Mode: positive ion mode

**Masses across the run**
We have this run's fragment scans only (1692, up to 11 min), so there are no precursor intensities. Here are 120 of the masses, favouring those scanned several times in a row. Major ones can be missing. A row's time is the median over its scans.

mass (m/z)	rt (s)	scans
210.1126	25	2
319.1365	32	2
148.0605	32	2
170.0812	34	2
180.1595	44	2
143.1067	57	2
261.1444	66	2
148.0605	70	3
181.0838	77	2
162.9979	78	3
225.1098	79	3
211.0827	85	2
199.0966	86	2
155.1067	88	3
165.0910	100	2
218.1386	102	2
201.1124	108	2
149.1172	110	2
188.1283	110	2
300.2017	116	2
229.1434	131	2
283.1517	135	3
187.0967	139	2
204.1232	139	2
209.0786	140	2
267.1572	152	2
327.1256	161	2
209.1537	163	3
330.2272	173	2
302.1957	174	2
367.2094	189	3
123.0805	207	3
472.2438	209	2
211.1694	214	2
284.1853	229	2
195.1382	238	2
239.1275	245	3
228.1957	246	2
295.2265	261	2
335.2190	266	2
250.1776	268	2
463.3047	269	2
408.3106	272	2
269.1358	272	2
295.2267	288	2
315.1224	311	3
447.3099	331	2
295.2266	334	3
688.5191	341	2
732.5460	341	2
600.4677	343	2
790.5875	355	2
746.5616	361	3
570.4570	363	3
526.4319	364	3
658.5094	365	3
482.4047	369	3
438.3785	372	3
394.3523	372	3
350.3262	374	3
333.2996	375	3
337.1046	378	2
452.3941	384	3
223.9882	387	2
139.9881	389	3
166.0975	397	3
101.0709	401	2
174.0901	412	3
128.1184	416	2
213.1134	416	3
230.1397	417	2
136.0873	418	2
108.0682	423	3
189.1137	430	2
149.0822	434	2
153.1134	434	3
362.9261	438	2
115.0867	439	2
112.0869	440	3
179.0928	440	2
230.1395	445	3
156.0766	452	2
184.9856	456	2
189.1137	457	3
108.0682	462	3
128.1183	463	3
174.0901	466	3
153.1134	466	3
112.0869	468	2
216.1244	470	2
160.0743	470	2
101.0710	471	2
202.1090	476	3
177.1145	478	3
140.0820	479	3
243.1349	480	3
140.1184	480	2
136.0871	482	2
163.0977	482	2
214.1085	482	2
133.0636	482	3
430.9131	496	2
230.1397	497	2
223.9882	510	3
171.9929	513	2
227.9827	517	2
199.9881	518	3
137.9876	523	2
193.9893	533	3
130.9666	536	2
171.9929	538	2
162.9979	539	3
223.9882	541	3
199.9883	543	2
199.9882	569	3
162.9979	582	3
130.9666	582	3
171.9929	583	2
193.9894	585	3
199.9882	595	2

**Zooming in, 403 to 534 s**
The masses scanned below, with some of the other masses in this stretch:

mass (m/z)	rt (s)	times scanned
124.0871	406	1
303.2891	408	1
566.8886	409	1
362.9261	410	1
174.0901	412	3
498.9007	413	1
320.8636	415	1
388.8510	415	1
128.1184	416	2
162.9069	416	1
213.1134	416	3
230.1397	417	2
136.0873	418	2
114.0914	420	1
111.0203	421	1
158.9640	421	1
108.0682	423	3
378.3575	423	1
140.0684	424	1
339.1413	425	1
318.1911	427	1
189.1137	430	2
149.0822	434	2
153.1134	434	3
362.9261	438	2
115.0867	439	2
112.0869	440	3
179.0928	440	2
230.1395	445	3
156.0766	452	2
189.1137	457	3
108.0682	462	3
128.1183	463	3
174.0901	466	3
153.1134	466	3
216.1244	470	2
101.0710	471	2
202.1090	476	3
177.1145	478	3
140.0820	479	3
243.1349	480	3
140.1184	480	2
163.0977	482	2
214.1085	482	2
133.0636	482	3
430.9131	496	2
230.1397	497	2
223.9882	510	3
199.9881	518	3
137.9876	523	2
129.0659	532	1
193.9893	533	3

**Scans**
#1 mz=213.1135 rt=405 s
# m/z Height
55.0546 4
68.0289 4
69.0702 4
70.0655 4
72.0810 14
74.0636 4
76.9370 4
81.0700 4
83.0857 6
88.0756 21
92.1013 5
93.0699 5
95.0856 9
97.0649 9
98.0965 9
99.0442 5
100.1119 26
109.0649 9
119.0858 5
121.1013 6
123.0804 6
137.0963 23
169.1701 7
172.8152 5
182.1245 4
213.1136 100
Small ions: 137.0963 C9H13O+, 123.0804 C8H11O+, 121.1013 C9H13+, 119.0858 C9H11+, 109.0649 C7H9O+, 100.1119 C6H14N+, 99.0442 C5H7O2+, 98.0965 C6H12N+, 97.0649 C6H9O+, 95.0856 C7H11+, 93.0699 C7H9+, 83.0857 C6H11+, 81.0700 C6H9+, 72.0810 C4H10N+, 69.0702 C5H9+, 55.0546 C4H7+.

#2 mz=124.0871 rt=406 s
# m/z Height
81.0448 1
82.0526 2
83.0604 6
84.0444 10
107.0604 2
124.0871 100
Ion formula probably C6H10N3+.
Peak assignments: m/z 81.0448 C4H5N2+ (loss of C2H5N) | m/z 83.0604 C4H7N2+ (loss of C2H3N) | m/z 107.0604 C6H7N2+ (loss of NH3) | m/z 124.0871 C6H10N3+ precursor

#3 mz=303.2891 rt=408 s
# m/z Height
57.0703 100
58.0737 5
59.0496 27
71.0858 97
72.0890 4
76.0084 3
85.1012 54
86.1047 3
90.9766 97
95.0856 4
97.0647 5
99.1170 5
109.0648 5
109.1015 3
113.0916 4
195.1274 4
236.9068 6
[M+H]+ of C18H38O3; a weak lead is 1-(1-dodecoxypropan-2-yloxy)propan-2-ol, CCCCCCCCCCCCOCC(C)OCC(C)O or something close to it. Class: Organooxygen compounds.
Peak assignments: m/z 57.0703 C4H9+ | m/z 59.0496 C3H7O+ | m/z 71.0858 C5H11+ | m/z 85.1012 C6H13+ | m/z 97.0647 C6H9O+ | m/z 99.1170 C7H15+

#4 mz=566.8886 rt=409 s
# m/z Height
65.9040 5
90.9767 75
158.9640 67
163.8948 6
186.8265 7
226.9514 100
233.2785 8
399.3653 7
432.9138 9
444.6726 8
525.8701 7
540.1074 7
Reads as salt cluster ion.

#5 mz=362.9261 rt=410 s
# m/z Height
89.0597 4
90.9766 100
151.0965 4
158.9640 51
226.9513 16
Reads as salt cluster ion.

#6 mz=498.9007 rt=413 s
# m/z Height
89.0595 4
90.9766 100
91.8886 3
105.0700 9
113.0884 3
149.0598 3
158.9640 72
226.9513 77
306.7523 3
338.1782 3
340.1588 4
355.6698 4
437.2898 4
Reads as salt cluster ion.

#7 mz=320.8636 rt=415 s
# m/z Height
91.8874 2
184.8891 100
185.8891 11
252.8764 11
Reads as inorganic or metal-containing ion.

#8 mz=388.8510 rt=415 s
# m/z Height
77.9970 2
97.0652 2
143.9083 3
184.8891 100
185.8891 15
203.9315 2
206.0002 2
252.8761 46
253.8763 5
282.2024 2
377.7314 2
Reads as inorganic or metal-containing ion.

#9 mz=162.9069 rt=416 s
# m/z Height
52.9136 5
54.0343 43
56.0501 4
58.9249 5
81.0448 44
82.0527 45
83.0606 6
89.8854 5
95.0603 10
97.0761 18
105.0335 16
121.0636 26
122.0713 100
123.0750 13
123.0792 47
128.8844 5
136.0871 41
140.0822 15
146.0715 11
Unassigned.

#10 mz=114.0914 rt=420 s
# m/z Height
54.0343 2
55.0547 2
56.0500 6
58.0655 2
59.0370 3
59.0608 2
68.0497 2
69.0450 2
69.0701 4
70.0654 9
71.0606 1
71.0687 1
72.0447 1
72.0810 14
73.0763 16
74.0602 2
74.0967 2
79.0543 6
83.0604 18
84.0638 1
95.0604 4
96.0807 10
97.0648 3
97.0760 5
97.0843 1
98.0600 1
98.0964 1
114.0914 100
C6H12NO+; most likely C6H11NO as [M+H]+. No structure assigned.
Peak assignments: m/z 54.0343 C3H4N+ (loss of C3H8O) | m/z 55.0547 C4H7+ (loss of C2H5NO) | m/z 56.0500 C3H6N+ (loss of C3H6O) | m/z 58.0655 C3H8N+ (loss of C3H4O) | m/z 68.0497 C4H6N+ (loss of C2H6O) | m/z 69.0701 C5H9+ (loss of CH3NO) | m/z 70.0654 C4H8N+ (loss of C2H4O) | m/z 72.0447 C3H6NO+ (loss of C3H6) | m/z 72.0810 C4H10N+ (loss of C2H2O) | m/z 74.0602 C3H8NO+ (loss of C3H4) | m/z 79.0543 C6H7+ (loss of H2O + NH3) | m/z 96.0807 C6H10N+ (loss of H2O) | m/z 97.0648 C6H9O+ (loss of NH3) | m/z 98.0600 C5H8NO+ (loss of CH4) | m/z 114.0914 C6H12NO+ precursor

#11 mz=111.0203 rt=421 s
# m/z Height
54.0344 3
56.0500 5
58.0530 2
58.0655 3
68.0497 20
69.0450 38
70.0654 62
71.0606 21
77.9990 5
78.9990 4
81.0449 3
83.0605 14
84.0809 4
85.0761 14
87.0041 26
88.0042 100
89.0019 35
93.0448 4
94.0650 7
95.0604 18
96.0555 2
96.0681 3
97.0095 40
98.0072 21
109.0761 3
No confident match or formula.

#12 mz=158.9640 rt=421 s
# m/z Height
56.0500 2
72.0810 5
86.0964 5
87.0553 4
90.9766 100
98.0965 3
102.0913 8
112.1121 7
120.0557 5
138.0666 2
Unassigned.

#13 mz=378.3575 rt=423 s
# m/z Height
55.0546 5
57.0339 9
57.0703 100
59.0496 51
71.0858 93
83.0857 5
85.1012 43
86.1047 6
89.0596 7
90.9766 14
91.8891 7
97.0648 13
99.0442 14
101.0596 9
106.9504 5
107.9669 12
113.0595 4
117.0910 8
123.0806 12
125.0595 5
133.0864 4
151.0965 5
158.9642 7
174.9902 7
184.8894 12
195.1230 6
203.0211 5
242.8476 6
C21H48NO4+; most likely C21H44O4 as [M+NH4]+. No structure assigned.
Peak assignments: m/z 55.0546 C4H7+ | m/z 57.0339 C3H5O+ | m/z 57.0703 C4H9+ | m/z 59.0496 C3H7O+ | m/z 71.0858 C5H11+ | m/z 83.0857 C6H11+ | m/z 85.1012 C6H13+ | m/z 97.0648 C6H9O+ | m/z 99.0442 C5H7O2+ | m/z 101.0596 C5H9O2+ | m/z 113.0595 C6H9O2+ | m/z 117.0910 C6H13O2+ | m/z 123.0806 C8H11O+ | m/z 151.0965 C6H15O4+
Structure candidates for C21H44O4 [M+NH4]+, most likely first: 1-[1-(1-dodecoxypropan-2-yloxy)propan-2-yloxy]propan-2-ol, CCCCCCCCCCCCOCC(C)OCC(C)OCC(C)O (0.28) | 2-[2-(2-pentadecoxyethoxy)ethoxy]ethanol, CCCCCCCCCCCCCCCOCCOCCOCCO (0.08) | other (0.64)

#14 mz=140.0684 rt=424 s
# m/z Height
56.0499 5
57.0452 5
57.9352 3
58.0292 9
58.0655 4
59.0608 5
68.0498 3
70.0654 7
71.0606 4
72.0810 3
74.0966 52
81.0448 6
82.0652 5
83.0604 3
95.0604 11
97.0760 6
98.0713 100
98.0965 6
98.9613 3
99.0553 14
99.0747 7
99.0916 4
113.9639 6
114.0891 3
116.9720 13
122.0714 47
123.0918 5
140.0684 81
Small ions: 99.0553 C4H7N2O+, 98.0713 C4H8N3+, 95.0604 C5H7N2+, 81.0448 C4H5N2+, 70.0654 C4H8N+, 58.0292 C2H4NO+, 56.0499 C3H6N+.

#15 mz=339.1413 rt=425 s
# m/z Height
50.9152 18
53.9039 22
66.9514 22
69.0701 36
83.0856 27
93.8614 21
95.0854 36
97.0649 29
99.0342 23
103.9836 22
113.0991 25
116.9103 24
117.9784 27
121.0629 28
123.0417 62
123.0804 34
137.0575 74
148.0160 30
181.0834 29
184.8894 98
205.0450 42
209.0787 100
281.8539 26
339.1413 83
Ion formula probably C15H24NaO7+.
Peak assignments: m/z 69.0701 C5H9+ | m/z 83.0856 C6H11+ | m/z 95.0854 C7H11+ | m/z 97.0649 C6H9O+ | m/z 121.0629 C6H10NaO+ | m/z 123.0417 C5H8NaO2+ | m/z 123.0804 C8H11O+ | m/z 137.0575 C6H10NaO2+ | m/z 181.0834 C8H14NaO3+ | m/z 209.0787 C9H14NaO4+ | m/z 339.1413 C15H24NaO7+ precursor

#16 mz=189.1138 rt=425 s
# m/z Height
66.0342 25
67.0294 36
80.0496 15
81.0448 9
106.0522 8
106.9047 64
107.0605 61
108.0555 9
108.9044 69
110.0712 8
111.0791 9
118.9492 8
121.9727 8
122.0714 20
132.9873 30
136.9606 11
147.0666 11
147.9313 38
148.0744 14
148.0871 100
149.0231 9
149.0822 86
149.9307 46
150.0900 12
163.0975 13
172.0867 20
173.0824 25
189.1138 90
Ion formula probably C10H13N4+.
Peak assignments: m/z 66.0342 C4H4N+ | m/z 67.0294 C3H3N2+ | m/z 80.0496 C5H6N+ | m/z 81.0448 C4H5N2+ | m/z 107.0605 C6H7N2+ (loss of C4H6N2) | m/z 108.0555 C5H6N3+ (loss of C5H7N) | m/z 110.0712 C5H8N3+ (loss of C5H5N) | m/z 122.0714 C6H8N3+ (loss of C4H5N) | m/z 147.0666 C7H7N4+ (loss of C3H6) | m/z 148.0744 C7H8N4+• | m/z 148.0871 C8H10N3+ (loss of C2H3N) | m/z 149.0822 C7H9N4+ (loss of C3H4) | m/z 150.0900 C7H10N4+• | m/z 163.0975 C8H11N4+ (loss of C2H2) | m/z 172.0867 C10H10N3+ (loss of NH3) | m/z 173.0824 C9H9N4+ (loss of CH4) | m/z 189.1138 C10H13N4+ precursor

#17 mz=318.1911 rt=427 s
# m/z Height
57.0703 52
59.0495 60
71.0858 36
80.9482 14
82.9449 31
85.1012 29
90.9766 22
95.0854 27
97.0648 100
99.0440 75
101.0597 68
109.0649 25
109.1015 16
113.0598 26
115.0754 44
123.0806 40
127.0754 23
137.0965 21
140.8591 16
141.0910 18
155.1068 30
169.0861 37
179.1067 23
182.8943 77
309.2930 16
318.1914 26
C15H28NO6+; most likely C15H24O6 as [M+NH4]+. No structure assigned.
Peak assignments: m/z 57.0703 C4H9+ | m/z 59.0495 C3H7O+ | m/z 71.0858 C5H11+ | m/z 85.1012 C6H13+ | m/z 95.0854 C7H11+ | m/z 97.0648 C6H9O+ | m/z 99.0440 C5H7O2+ | m/z 101.0597 C5H9O2+ | m/z 109.0649 C7H9O+ | m/z 109.1015 C8H13+ | m/z 113.0598 C6H9O2+ | m/z 115.0754 C6H11O2+ | m/z 123.0806 C8H11O+ | m/z 127.0754 C7H11O2+ | m/z 137.0965 C9H13O+ | m/z 141.0910 C8H13O2+ | m/z 155.1068 C9H15O2+ | m/z 169.0861 C9H13O3+ | m/z 318.1914 C15H28NO6+ precursor

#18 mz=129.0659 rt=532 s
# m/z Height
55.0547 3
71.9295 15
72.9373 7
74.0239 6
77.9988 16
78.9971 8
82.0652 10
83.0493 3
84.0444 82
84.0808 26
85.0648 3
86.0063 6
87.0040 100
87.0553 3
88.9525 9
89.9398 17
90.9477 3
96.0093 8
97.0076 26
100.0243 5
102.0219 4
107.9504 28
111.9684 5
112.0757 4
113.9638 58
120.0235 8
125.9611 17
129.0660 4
Ion formula C5H9N2O2+; adduct and structure open. Much of the strong signal is not assigned to this ion.

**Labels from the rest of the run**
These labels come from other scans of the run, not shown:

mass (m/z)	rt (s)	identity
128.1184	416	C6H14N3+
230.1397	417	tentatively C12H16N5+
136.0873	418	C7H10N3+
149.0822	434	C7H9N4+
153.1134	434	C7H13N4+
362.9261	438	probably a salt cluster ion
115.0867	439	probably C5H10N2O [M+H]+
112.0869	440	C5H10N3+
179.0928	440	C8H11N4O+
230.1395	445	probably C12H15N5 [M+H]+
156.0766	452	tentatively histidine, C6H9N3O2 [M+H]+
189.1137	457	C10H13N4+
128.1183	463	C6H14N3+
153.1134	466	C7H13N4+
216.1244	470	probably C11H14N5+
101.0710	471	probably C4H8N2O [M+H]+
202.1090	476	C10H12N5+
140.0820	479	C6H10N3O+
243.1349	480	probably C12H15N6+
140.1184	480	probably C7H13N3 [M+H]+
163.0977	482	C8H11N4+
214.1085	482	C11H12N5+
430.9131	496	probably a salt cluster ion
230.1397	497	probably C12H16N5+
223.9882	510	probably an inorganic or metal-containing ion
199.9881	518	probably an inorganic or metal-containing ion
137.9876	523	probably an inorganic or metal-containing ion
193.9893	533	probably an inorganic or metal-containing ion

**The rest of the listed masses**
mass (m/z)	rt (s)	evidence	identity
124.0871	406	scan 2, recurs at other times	tentatively C6H10N3+ (perhaps background, or a peak's tail)
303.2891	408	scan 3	tentatively 1-(1-dodecoxypropan-2-yloxy)propan-2-ol or an isomer, C18H38O3 [M+H]+, usually a lab contaminant
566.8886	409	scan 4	probably a salt cluster ion
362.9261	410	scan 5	probably a salt cluster ion
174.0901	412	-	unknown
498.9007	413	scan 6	probably a salt cluster ion
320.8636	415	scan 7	probably an inorganic or metal-containing ion
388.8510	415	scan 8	probably an inorganic or metal-containing ion
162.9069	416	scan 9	unknown
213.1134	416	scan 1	unknown
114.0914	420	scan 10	probably C6H11NO [M+H]+
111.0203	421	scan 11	unknown
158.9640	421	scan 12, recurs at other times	unknown (perhaps background, or a peak's tail)
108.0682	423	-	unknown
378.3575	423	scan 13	probably C21H44O4 [M+NH4]+
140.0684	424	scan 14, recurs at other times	unknown (perhaps background, or a peak's tail)
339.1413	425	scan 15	tentatively C15H24NaO7+
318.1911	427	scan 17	probably C15H24O6 [M+NH4]+
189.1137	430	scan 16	tentatively C10H13N4+
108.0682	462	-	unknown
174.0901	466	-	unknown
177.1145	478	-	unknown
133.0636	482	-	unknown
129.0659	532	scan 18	probably C5H9N2O2+ (the spectrum may be mixed)